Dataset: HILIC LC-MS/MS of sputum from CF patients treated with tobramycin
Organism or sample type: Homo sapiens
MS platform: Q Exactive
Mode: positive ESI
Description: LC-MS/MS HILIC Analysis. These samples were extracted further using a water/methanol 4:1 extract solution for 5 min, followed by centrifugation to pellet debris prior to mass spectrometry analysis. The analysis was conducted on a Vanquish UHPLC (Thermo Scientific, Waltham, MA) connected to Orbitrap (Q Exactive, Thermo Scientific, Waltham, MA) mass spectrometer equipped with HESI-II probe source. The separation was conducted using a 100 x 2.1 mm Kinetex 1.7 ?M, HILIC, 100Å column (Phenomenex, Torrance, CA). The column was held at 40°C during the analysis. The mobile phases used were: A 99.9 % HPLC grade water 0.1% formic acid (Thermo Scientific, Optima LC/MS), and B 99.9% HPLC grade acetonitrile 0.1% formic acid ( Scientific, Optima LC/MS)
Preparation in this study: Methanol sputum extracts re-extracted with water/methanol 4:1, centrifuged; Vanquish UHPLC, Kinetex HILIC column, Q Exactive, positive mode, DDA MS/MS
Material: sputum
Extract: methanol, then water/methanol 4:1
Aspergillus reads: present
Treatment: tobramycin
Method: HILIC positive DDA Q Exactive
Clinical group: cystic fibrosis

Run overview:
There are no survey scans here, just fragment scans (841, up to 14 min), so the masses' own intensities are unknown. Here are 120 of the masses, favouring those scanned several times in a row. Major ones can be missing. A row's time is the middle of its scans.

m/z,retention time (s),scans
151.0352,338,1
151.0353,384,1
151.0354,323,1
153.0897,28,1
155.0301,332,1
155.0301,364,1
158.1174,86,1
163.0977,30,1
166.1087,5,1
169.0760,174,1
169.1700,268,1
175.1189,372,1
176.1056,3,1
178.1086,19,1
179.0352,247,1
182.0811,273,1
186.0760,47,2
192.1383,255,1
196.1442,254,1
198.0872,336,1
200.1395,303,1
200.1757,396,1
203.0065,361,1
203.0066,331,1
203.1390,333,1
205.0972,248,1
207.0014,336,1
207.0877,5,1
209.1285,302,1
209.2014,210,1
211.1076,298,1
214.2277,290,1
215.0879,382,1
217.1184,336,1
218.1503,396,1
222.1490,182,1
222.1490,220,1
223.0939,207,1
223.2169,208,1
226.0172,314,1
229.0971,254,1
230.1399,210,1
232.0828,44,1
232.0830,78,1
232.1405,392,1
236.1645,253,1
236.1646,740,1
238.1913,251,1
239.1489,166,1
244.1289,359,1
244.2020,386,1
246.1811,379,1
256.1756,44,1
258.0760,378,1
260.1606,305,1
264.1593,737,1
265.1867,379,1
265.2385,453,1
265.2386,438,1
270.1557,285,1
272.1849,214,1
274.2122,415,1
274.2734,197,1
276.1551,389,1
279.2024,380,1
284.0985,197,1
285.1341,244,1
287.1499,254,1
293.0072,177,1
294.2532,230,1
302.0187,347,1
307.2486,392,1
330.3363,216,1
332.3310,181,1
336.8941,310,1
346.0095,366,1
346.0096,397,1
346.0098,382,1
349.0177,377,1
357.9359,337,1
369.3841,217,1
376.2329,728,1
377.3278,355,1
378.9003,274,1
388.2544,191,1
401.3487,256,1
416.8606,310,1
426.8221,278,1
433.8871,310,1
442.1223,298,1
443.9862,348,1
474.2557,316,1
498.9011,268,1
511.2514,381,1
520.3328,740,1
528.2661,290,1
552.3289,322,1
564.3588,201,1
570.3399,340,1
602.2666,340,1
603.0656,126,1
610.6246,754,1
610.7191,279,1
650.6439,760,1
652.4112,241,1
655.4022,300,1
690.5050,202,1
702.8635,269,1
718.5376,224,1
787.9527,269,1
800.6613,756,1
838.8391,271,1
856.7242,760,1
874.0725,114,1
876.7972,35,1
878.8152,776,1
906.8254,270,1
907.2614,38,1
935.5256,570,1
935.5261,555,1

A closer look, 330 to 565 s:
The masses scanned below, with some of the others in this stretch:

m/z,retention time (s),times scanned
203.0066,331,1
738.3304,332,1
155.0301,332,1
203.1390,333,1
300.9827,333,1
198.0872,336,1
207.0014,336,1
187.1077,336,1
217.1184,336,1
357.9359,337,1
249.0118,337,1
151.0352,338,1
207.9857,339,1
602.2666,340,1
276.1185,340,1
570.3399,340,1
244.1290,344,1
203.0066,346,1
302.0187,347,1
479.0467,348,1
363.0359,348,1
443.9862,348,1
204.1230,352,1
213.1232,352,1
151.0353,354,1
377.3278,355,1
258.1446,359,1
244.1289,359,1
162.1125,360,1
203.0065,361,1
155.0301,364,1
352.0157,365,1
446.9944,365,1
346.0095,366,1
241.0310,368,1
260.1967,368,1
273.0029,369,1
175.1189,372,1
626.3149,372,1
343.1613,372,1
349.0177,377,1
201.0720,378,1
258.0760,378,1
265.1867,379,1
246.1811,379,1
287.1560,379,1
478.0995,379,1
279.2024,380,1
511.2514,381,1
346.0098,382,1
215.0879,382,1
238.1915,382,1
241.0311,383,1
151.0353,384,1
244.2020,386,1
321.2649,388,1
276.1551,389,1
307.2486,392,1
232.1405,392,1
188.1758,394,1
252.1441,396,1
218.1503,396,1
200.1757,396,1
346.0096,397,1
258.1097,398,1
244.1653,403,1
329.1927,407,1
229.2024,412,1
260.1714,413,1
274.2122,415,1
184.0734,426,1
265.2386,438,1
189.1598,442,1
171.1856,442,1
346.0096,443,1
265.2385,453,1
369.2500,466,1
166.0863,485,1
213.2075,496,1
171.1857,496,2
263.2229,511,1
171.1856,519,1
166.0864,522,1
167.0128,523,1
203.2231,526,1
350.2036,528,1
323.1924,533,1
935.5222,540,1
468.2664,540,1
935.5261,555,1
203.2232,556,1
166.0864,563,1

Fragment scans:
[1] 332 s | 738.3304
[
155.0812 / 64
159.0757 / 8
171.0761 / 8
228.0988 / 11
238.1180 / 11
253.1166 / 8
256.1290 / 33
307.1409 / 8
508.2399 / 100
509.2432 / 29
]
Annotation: Fragments with one fitting formula: 171.0761 C7H11N2O3+, 155.0812 C7H11N2O2+.

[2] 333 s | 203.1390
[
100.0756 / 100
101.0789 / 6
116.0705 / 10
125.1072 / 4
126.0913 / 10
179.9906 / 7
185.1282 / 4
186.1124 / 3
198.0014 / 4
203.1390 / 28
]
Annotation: Ion formula C9H19N2O3+; adduct and structure open. (p = 1.00). Class: Carboxylic acids and derivatives.
Peak formulas, by exact mass: m/z 100.0756 C5H10NO+; m/z 116.0705 C5H10NO2+ (loss of C4H9NO); m/z 125.1072 C7H13N2+ (loss of C2H6O3); m/z 126.0913 C7H12NO+ (loss of C2H7NO2); m/z 203.1390 C9H19N2O3+ (precursor)

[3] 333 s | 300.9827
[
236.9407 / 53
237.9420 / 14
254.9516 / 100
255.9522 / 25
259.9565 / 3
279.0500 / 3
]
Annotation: Likely inorganic or metal-containing ion. (p = 0.80)

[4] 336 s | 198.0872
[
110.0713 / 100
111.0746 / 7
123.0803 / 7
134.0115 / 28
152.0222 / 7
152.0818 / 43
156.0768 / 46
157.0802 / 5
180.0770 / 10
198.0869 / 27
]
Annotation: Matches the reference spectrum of N-Acetylhistidine. Formula C8H11N3O3, ion [M+H]+, structure n1c[nH]c(CC(N=C(C)O)C(=O)O)c1. (Carboxylic acids and derivatives).
Peak formulas, by exact mass: m/z 110.0713 C5H8N3+ histidine immonium; m/z 152.0818 C7H10N3O+ (loss of CH2O2); m/z 156.0768 C6H10N3O2+ (loss of C2H2O); m/z 180.0770 C8H10N3O2+ (loss of H2O); m/z 198.0869 C8H12N3O3+ (precursor)

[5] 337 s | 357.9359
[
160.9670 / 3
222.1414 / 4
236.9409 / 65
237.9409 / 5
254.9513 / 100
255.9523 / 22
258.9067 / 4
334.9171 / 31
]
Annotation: Likely inorganic or metal-containing ion. (p = 0.80)

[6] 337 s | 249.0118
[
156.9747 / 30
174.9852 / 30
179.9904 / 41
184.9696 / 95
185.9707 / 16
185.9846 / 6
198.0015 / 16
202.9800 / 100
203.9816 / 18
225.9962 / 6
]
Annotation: Likely inorganic or metal-containing ion. (p = 0.80)

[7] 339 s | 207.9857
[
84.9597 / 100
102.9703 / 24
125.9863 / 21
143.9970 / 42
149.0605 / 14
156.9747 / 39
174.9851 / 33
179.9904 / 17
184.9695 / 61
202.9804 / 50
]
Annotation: Likely inorganic or metal-containing ion. This scan alone may not settle the call. (p = 0.76)

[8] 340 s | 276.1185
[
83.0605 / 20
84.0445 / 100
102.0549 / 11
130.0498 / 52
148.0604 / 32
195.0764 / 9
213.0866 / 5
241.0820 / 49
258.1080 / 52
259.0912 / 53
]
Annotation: Ion formula C10H18N3O6+; adduct and structure open. (p = 1.00).
Peak formulas, by exact mass: m/z 83.0605 C4H7N2+; m/z 84.0445 C4H6NO+; m/z 102.0549 C4H8NO2+; m/z 130.0498 C5H8NO3+; m/z 148.0604 C5H10NO4+; m/z 195.0764 C9H11N2O3+; m/z 213.0866 C9H13N2O4+ (loss of CH5NO2); m/z 241.0820 C10H13N2O5+ (loss of H2O + NH3); m/z 258.1080 C10H16N3O5+ (loss of H2O)

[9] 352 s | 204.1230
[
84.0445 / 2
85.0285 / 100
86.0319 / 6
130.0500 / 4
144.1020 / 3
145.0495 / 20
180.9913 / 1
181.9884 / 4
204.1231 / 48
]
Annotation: Ion formula C9H18NO4+; adduct and structure open. (p = 1.00). Class: Carboxylic acids and derivatives.
Peak formulas, by exact mass: m/z 85.0285 C4H5O2+; m/z 145.0495 C6H9O4+ (loss of C3H9N); m/z 204.1231 C9H18NO4+ (precursor)

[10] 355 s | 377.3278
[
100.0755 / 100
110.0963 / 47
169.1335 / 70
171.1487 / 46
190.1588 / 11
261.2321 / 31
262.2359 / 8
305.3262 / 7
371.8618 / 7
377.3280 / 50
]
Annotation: Tentative formulas, best first: C22H41N4O+ 0.75. The first would be C22H40N4O as [M+H]+. Under C22H41N4O+: fragments: 261.2321 C17H29N2+, 190.1588 C13H20N+, 171.1487 C9H19N2O+, 169.1335 C9H17N2O+, 110.0963 C7H12N+, 100.0755 C5H10NO+.

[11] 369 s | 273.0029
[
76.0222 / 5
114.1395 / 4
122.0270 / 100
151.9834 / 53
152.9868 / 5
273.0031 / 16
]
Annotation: C6H13N2O4S3+; most likely C6H12N2O4S3 as [M+H]+. No structure assigned. (p = 0.96). Class: Carboxylic acids and derivatives.
Candidates for C6H12N2O4S3 [M+H]+, with the chance of each: Bis(2-amino-2-carboxyethyl)trisulfide, NC(CSSSCC(N)C(=O)O)C(=O)O: 0.48; NC(CSSC(S)C(N)C(=O)O)C(=O)O: 0.03; NC(CSSCC(N)(S)C(=O)O)C(=O)O: 0.03; something else: 0.46
Peak formulas, by exact mass: m/z 76.0222 C2H6NS+; m/z 122.0270 C3H8NO2S+; m/z 151.9834 C3H6NO2S2+; m/z 273.0031 C6H13N2O4S3+ (precursor)

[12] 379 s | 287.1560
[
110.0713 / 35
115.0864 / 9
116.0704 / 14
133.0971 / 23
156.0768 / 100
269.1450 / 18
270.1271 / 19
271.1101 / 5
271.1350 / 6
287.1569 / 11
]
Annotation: Precursor loses H2O to 269.1450. Fragments with one fitting formula: 133.0971 C5H13N2O2+, 116.0704 C5H10NO2+, 115.0864 C5H11N2O+. Tentative formulas, best first: C8H23N4O7+ 0.17.

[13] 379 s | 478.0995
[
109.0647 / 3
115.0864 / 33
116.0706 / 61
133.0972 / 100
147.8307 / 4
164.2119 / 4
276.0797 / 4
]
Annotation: Fragments with one fitting formula: 133.0972 C5H13N2O2+, 116.0706 C5H10NO2+, 115.0864 C5H11N2O+.

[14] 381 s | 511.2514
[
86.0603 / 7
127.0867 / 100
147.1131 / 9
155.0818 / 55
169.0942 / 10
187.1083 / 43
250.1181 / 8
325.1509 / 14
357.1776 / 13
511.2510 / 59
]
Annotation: C22H35N6O8+; most likely C22H34N6O8 as [M+H]+. No structure assigned. (p = 0.99). Class: Polypeptides.
Candidates for C22H34N6O8 [M+H]+, with the chance of each: CC(NC(=O)C1CCCN1C(=O)CNC(=O)C1CC(O)CN1C(=O)C1CCCN1C(=O)CN)C(=O)O: 0.44; something else: 0.56
Peak formulas, by exact mass: m/z 86.0603 C4H8NO+; m/z 127.0867 C6H11N2O+; m/z 147.1131 C6H15N2O2+; m/z 155.0818 C7H11N2O2+; m/z 187.1083 C8H15N2O3+; m/z 250.1181 C12H16N3O3+; m/z 325.1509 C14H21N4O5+; m/z 357.1776 C15H25N4O6+; m/z 511.2510 C22H35N6O8+ (precursor)

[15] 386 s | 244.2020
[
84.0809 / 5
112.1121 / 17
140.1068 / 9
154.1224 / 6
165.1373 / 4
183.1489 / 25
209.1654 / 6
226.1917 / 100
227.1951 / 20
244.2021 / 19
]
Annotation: C12H26N3O2+; most likely C12H25N3O2 as [M+H]+. No structure assigned. (p = 0.77).
Candidates for C12H25N3O2 [M+H]+, with the chance of each: CC(=O)CCC(=O)NCCCCNCCCN (in silico): 0.16; something else: 0.84
Peak formulas, by exact mass: m/z 84.0809 C5H10N+; m/z 112.1121 C7H14N+; m/z 140.1068 C8H14NO+; m/z 154.1224 C9H16NO+ (loss of C3H10N2O); m/z 183.1489 C10H19N2O+ (loss of C2H7NO); m/z 209.1654 C12H21N2O+ (loss of H2O + NH3); m/z 226.1917 C12H24N3O+ (loss of H2O); m/z 244.2021 C12H26N3O2+ (precursor)

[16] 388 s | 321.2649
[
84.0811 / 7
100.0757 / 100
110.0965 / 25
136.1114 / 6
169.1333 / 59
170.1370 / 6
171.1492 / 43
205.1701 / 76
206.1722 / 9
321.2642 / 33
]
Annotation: Ion formula C18H33N4O+; adduct and structure open. (p = 0.97).
Peak formulas, by exact mass: m/z 84.0811 C5H10N+; m/z 100.0757 C5H10NO+; m/z 110.0965 C7H12N+; m/z 136.1114 C9H14N+; m/z 169.1333 C9H17N2O+; m/z 171.1492 C9H19N2O+; m/z 205.1701 C13H21N2+; m/z 321.2642 C18H33N4O+ (precursor)

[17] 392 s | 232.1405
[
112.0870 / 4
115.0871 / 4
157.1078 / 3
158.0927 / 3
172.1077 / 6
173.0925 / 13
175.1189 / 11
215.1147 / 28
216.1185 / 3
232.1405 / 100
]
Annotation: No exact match. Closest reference: a known compound, CCC(=O)NC(CCCN=C(N)N)C(=O)O ([M+H]+ 231.1452), shifted by +0.9952 (+N -CH). (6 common, 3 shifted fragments) Likely C8H17N5O3, observed as [M+H]+. The scaffold is a hypothesis.
Peak formulas, by exact mass: m/z 112.0870 C5H10N3+; m/z 115.0871 C5H11N2O+; m/z 157.1078 C6H13N4O+ (loss of C2H5NO2); m/z 158.0927 C6H12N3O2+ (loss of C2H6N2O); m/z 172.1077 C7H14N3O2+ (loss of CH4N2O); m/z 173.0925 C7H13N2O3+ (loss of CH5N3); m/z 175.1189 C6H15N4O2+ (loss of C2H3NO); m/z 215.1147 C8H15N4O3+ (loss of NH3); m/z 232.1405 C8H18N5O3+ (precursor)

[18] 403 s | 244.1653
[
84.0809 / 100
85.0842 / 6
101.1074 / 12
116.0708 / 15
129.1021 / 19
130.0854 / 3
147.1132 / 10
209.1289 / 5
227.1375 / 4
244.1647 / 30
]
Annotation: Formula C11H21N3O3, ion [M+H]+. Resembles Lysylproline (NCCCCC(N)C(=O)N1CCCC1C(=O)O) but not peak for peak; possibly an isomer. (Organic acids and derivatives > Carboxylic acids and derivatives).
Peak formulas, by exact mass: m/z 84.0809 C5H10N+; m/z 101.1074 C5H13N2+; m/z 116.0708 C5H10NO2+; m/z 129.1021 C6H13N2O+; m/z 130.0854 C6H12NO2+; m/z 147.1132 C6H15N2O2+ (loss of C5H7NO); m/z 209.1289 C11H17N2O2+ (loss of H2O + NH3); m/z 244.1647 C11H22N3O3+ (precursor)

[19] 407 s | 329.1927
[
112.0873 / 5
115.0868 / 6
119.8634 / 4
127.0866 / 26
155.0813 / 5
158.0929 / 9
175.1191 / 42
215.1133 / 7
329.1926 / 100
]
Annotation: C13H25N6O4+; most likely C13H24N6O4 as [M+H]+. No structure assigned. (p = 0.92).
Candidates for C13H24N6O4 [M+H]+, with the chance of each: H-Gly-Pro-Arg-OH, NCC(=O)N1CCCC1C(=O)NC(CCCN=C(N)N)C(=O)O: 0.38; prolylglycylarginine, NC(N)=NCCCC(NC(=O)CNC(=O)C1CCCN1)C(=O)O: 0.06; something else: 0.56
Peak formulas, by exact mass: m/z 112.0873 C5H10N3+; m/z 115.0868 C5H11N2O+; m/z 127.0866 C6H11N2O+; m/z 155.0813 C7H11N2O2+; m/z 158.0929 C6H12N3O2+; m/z 175.1191 C6H15N4O2+; m/z 215.1133 C8H15N4O3+; m/z 329.1926 C13H25N6O4+ (precursor)

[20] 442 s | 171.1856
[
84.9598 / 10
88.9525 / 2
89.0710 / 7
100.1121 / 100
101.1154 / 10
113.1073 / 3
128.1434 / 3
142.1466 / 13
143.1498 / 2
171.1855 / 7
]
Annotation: C10H23N2+; most likely C10H22N2 as [M+H]+. No structure assigned. (p = 0.75).
Peak formulas, by exact mass: m/z 100.1121 C6H14N+ (loss of C4H9N); m/z 171.1855 C10H23N2+ (precursor)

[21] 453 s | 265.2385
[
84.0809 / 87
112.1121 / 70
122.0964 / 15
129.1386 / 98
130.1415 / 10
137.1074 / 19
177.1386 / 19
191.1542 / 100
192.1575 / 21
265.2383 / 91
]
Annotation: C15H29N4+; most likely C15H28N4 as [M+H]+. No structure assigned. (p = 0.74).
Candidates for C15H28N4 [M+H]+, with the chance of each: NCCCNCCCCNCCCc1cccnc1 (in silico): 0.17; something else: 0.83
Peak formulas, by exact mass: m/z 84.0809 C5H10N+; m/z 112.1121 C7H14N+; m/z 122.0964 C8H12N+; m/z 129.1386 C7H17N2+; m/z 137.1074 C8H13N2+; m/z 177.1386 C11H17N2+ (loss of C4H12N2); m/z 191.1542 C12H19N2+ (loss of C3H10N2); m/z 265.2383 C15H29N4+ (precursor)

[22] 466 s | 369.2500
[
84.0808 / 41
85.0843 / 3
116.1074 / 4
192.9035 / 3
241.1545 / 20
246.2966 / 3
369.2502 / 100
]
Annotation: C18H33N4O4+; most likely C18H32N4O4 as [M+H]+. No structure assigned. (p = 0.72).
Candidates for C18H32N4O4 [M+H]+, with the chance of each: CCOC(=O)C1CCCN1C(=O)C1CCCN1C(=O)C(N)CCCCN (in silico): 0.11; something else: 0.89
Peak formulas, by exact mass: m/z 84.0808 C5H10N+; m/z 116.1074 C6H14NO+; m/z 241.1545 C12H21N2O3+; m/z 369.2502 C18H33N4O4+ (precursor)

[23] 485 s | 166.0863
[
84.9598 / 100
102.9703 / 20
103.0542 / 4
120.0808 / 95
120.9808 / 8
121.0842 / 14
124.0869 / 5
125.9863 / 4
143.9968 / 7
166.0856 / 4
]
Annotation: Ion formula C9H12NO2+; adduct and structure open. This scan alone may not settle the call. Much of the strong signal is not assigned to this ion.

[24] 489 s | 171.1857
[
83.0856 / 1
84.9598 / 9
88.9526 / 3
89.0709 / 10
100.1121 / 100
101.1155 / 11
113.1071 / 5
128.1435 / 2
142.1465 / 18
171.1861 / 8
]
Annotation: C10H23N2+; most likely C10H22N2 as [M+H]+. No structure assigned. (p = 0.86).
Candidates for C10H22N2 [M+H]+, with the chance of each: N,N,N',N'-tetraethylethene-1,2-diamine, CCN(C=CN(CC)CC)CC: 0.12; something else: 0.88
Peak formulas, by exact mass: m/z 100.1121 C6H14N+ (loss of C4H9N); m/z 113.1071 C6H13N2+ (loss of C4H10); m/z 171.1861 C10H23N2+ (precursor)

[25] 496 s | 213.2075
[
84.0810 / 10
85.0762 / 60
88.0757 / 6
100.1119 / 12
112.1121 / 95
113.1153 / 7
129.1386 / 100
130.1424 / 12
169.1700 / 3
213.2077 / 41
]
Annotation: C11H25N4+; most likely C11H24N4 as [M+H]+. No structure assigned. (p = 0.73).
Peak formulas, by exact mass: m/z 84.0810 C5H10N+; m/z 85.0762 C4H9N2+; m/z 100.1119 C6H14N+; m/z 112.1121 C7H14N+; m/z 129.1386 C7H17N2+ (loss of C4H8N2); m/z 213.2077 C11H25N4+ (precursor)

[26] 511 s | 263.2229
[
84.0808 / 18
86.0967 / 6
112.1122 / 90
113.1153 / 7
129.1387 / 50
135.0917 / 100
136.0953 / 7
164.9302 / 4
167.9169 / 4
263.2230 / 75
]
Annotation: C15H27N4+; most likely C15H26N4 as [M+H]+. No structure assigned. (p = 0.96).
Peak formulas, by exact mass: m/z 84.0808 C5H10N+; m/z 86.0967 C5H12N+; m/z 112.1122 C7H14N+; m/z 129.1387 C7H17N2+; m/z 135.0917 C8H11N2+; m/z 263.2230 C15H27N4+ (precursor)

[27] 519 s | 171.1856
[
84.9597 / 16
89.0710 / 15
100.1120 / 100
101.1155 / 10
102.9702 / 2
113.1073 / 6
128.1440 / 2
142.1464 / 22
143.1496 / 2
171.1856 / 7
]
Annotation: C10H23N2+; most likely C10H22N2 as [M+H]+. No structure assigned. (p = 0.86).
Candidates for C10H22N2 [M+H]+, with the chance of each: N,N,N',N'-tetraethylethene-1,2-diamine, CCN(C=CN(CC)CC)CC: 0.12; something else: 0.88
Peak formulas, by exact mass: m/z 100.1120 C6H14N+ (loss of C4H9N); m/z 113.1073 C6H13N2+ (loss of C4H10); m/z 171.1856 C10H23N2+ (precursor)

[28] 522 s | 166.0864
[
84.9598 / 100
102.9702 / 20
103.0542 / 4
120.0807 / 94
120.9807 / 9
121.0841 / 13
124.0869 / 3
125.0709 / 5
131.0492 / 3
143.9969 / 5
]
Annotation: Ion formula C9H12NO2+; adduct and structure open. Much of the strong signal is not assigned to this ion.

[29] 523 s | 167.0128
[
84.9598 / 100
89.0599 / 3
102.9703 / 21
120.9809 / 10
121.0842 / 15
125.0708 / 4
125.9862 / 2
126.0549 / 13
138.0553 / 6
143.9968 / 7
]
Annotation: Likely inorganic or metal-containing ion. (p = 0.80)

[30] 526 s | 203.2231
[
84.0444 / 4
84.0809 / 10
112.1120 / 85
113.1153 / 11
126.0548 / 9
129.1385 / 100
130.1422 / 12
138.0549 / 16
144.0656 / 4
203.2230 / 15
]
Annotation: Likely Spermine, NCCCNCCCCNCCCN (C10H26N4, [M+H]+). Much of the strong signal is not assigned to this ion.

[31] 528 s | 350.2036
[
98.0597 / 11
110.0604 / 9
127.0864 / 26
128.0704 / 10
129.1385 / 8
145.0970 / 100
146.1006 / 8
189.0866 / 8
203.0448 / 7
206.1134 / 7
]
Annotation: C13H28N5O6+; most likely C13H27N5O6 as [M+H]+. No structure assigned. (p = 0.95). Class: Organooxygen compounds.
Candidates for C13H27N5O6 [M+H]+, with the chance of each: NCC1OC(OC2C(N)CC(N)C(O)C2OC(N)=O)C(N)CC1O: 0.21; NCC1OC(OC2C(N)CC(N)C(OC(N)=O)C2O)C(N)CC1O (in silico): 0.09; NCC1OC(OC2C(N)CC(NC(N)=O)C(O)C2O)C(N)CC1O (in silico): 0.04; something else: 0.66
Peak formulas, by exact mass: m/z 98.0597 C5H8NO+; m/z 110.0604 C6H8NO+; m/z 127.0864 C6H11N2O+; m/z 128.0704 C6H10NO2+; m/z 129.1385 C7H17N2+; m/z 145.0970 C6H13N2O2+; m/z 189.0866 C7H13N2O4+; m/z 206.1134 C7H16N3O4+

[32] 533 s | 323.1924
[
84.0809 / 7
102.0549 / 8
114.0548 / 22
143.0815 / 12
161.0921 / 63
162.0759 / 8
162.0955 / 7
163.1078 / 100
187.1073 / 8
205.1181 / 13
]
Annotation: Likely Neamine, NCC1OC(OC2C(N)CC(N)C(O)C2O)C(N)C(O)C1O (C12H26N4O6, [M+H]+). (p = 0.71). Class: Organooxygen compounds.
Candidates for C12H26N4O6 [M+H]+, with the chance of each: Neamine, NCC1OC(OC2C(N)CC(N)C(O)C2O)C(N)C(O)C1O: 0.71; NC1CC(N)C(OC2OC(CO)C(O)C(N)C2N)C(O)C1O: 0.04; NCC1OC(OC2C(O)C(N)CC(N)C2O)C(N)C(O)C1O: 0.03; something else: 0.22
Peak formulas, by exact mass: m/z 84.0809 C5H10N+; m/z 102.0549 C4H8NO2+; m/z 114.0548 C5H8NO2+; m/z 143.0815 C6H11N2O2+; m/z 161.0921 C6H13N2O3+; m/z 162.0759 C6H12NO4+; m/z 163.1078 C6H15N2O3+; m/z 187.1073 C8H15N2O3+; m/z 205.1181 C8H17N2O4+

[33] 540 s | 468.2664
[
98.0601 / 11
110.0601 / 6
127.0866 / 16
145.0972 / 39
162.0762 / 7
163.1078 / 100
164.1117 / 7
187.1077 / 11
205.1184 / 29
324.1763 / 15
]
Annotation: Likely Tobramycin, NCC1OC(OC2C(N)CC(N)C(OC3OC(CO)C(O)C(N)C3O)C2O)C(N)CC1O (C18H37N5O9, [M+H]+). (p = 0.89). Class: Organooxygen compounds.
Candidates for C18H37N5O9 [M+H]+, with the chance of each: Tobramycin, NCC1OC(OC2C(N)CC(N)C(OC3OC(CO)C(O)C(N)C3O)C2O)C(N)CC1O: 0.89; something else: 0.11
Peak formulas, by exact mass: m/z 98.0601 C5H8NO+; m/z 110.0601 C6H8NO+; m/z 127.0866 C6H11N2O+; m/z 145.0972 C6H13N2O2+; m/z 162.0762 C6H12NO4+; m/z 163.1078 C6H15N2O3+; m/z 187.1077 C8H15N2O3+; m/z 205.1184 C8H17N2O4+; m/z 324.1763 C12H26N3O7+

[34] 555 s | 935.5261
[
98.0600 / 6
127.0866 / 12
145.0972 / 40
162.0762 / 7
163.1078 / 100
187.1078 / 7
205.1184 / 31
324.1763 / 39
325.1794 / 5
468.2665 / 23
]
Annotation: Ion formula C36H75N10O18+; adduct and structure open. (p = 1.00).
Peak formulas, by exact mass: m/z 98.0600 C5H8NO+; m/z 127.0866 C6H11N2O+; m/z 145.0972 C6H13N2O2+; m/z 162.0762 C6H12NO4+; m/z 163.1078 C6H15N2O3+; m/z 187.1078 C8H15N2O3+; m/z 205.1184 C8H17N2O4+; m/z 324.1763 C12H26N3O7+

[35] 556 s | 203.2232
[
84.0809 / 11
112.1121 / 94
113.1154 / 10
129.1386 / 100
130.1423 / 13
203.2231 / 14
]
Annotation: Likely Spermine, NCCCNCCCCNCCCN (C10H26N4, [M+H]+). (p = 0.83). Class: Organonitrogen compounds.
Candidates for C10H26N4 [M+H]+, with the chance of each: Spermine, NCCCNCCCCNCCCN: 0.83; something else: 0.17
Peak formulas, by exact mass: m/z 84.0809 C5H10N+; m/z 129.1386 C7H17N2+ (loss of C3H10N2); m/z 203.2231 C10H27N4+ (precursor)

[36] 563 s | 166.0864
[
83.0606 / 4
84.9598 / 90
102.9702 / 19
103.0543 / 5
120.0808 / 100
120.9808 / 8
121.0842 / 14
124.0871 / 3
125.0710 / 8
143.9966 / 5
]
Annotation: Ion formula C9H12NO2+; adduct and structure open. This scan alone may not settle the call. Much of the strong signal is not assigned to this ion.

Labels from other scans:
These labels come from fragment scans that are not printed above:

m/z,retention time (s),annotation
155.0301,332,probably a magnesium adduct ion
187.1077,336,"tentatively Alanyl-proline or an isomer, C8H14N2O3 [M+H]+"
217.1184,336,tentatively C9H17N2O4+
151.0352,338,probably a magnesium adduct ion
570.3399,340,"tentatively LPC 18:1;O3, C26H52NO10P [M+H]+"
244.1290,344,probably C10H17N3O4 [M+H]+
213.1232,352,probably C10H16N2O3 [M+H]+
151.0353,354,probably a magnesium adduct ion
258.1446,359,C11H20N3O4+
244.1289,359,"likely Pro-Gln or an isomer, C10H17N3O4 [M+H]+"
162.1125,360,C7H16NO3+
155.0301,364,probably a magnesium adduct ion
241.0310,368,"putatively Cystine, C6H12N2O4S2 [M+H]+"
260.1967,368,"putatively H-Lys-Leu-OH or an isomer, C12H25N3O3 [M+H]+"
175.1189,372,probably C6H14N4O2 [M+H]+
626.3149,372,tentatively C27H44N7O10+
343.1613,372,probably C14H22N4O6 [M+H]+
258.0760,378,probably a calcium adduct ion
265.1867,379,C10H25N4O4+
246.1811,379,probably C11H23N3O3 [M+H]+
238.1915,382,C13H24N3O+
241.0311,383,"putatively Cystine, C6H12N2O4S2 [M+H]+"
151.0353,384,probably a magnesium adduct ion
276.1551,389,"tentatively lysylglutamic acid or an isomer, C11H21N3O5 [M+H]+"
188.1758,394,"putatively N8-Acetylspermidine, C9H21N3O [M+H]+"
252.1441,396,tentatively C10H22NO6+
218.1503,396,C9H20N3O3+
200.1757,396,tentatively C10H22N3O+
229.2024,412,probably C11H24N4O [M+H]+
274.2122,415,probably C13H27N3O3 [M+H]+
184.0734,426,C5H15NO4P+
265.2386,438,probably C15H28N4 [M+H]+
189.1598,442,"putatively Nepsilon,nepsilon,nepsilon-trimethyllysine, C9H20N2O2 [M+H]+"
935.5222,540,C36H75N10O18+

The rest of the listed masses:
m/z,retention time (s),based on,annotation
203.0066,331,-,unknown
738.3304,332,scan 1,unknown
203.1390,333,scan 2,C9H19N2O3+
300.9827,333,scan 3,probably an inorganic or metal-containing ion
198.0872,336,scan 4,"putatively N-Acetylhistidine, C8H11N3O3 [M+H]+"
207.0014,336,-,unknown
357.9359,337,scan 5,probably an inorganic or metal-containing ion
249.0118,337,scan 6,probably an inorganic or metal-containing ion
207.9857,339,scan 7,probably an inorganic or metal-containing ion
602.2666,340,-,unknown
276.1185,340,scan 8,C10H18N3O6+
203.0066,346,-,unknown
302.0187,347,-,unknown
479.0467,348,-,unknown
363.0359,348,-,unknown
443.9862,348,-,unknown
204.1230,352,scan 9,C9H18NO4+
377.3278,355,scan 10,unknown
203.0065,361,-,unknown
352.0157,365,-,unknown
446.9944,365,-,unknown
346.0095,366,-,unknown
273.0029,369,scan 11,probably C6H12N2O4S3 [M+H]+
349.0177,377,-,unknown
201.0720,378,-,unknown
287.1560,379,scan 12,unknown
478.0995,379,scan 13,unknown
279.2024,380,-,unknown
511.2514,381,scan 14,probably C22H34N6O8 [M+H]+
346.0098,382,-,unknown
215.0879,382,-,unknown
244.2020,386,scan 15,probably C12H25N3O2 [M+H]+
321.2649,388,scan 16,C18H33N4O+
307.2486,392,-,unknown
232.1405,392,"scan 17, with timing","probably C8H17N5O3 [M+H]+, though it may just be [M+2Na-H]+ of the molecule that gives 188.1758 (putatively N8-Acetylspermidine)"
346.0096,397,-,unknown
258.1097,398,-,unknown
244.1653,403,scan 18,"tentatively Lysylproline or an isomer, C11H21N3O3 [M+H]+"
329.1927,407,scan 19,probably C13H24N6O4 [M+H]+
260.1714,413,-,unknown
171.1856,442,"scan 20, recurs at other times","probably C10H22N2 [M+H]+ (perhaps background, or a peak's tail)"
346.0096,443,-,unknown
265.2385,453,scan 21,probably C15H28N4 [M+H]+
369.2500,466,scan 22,probably C18H32N4O4 [M+H]+
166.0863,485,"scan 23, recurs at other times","probably C9H12NO2+ (the spectrum may be mixed) (perhaps background, or a peak's tail)"
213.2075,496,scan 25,probably C11H24N4 [M+H]+
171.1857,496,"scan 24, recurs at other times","probably C10H22N2 [M+H]+ (perhaps background, or a peak's tail)"
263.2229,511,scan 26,probably C15H26N4 [M+H]+
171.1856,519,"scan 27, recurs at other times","probably C10H22N2 [M+H]+ (perhaps background, or a peak's tail)"
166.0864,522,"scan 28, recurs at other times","probably C9H12NO2+ (the spectrum may be mixed) (perhaps background, or a peak's tail)"
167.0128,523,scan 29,probably an inorganic or metal-containing ion
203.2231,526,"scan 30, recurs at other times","likely Spermine, C10H26N4 [M+H]+ (the spectrum may be mixed) (perhaps background, or a peak's tail)"
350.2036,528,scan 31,probably C13H27N5O6 [M+H]+
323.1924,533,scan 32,"likely Neamine, C12H26N4O6 [M+H]+"
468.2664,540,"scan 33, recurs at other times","likely Tobramycin, C18H37N5O9 [M+H]+ (perhaps background, or a peak's tail)"
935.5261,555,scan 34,C36H75N10O18+
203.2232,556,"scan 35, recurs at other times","likely Spermine, C10H26N4 [M+H]+ (perhaps background, or a peak's tail)"
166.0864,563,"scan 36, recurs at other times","probably C9H12NO2+ (the spectrum may be mixed) (perhaps background, or a peak's tail)"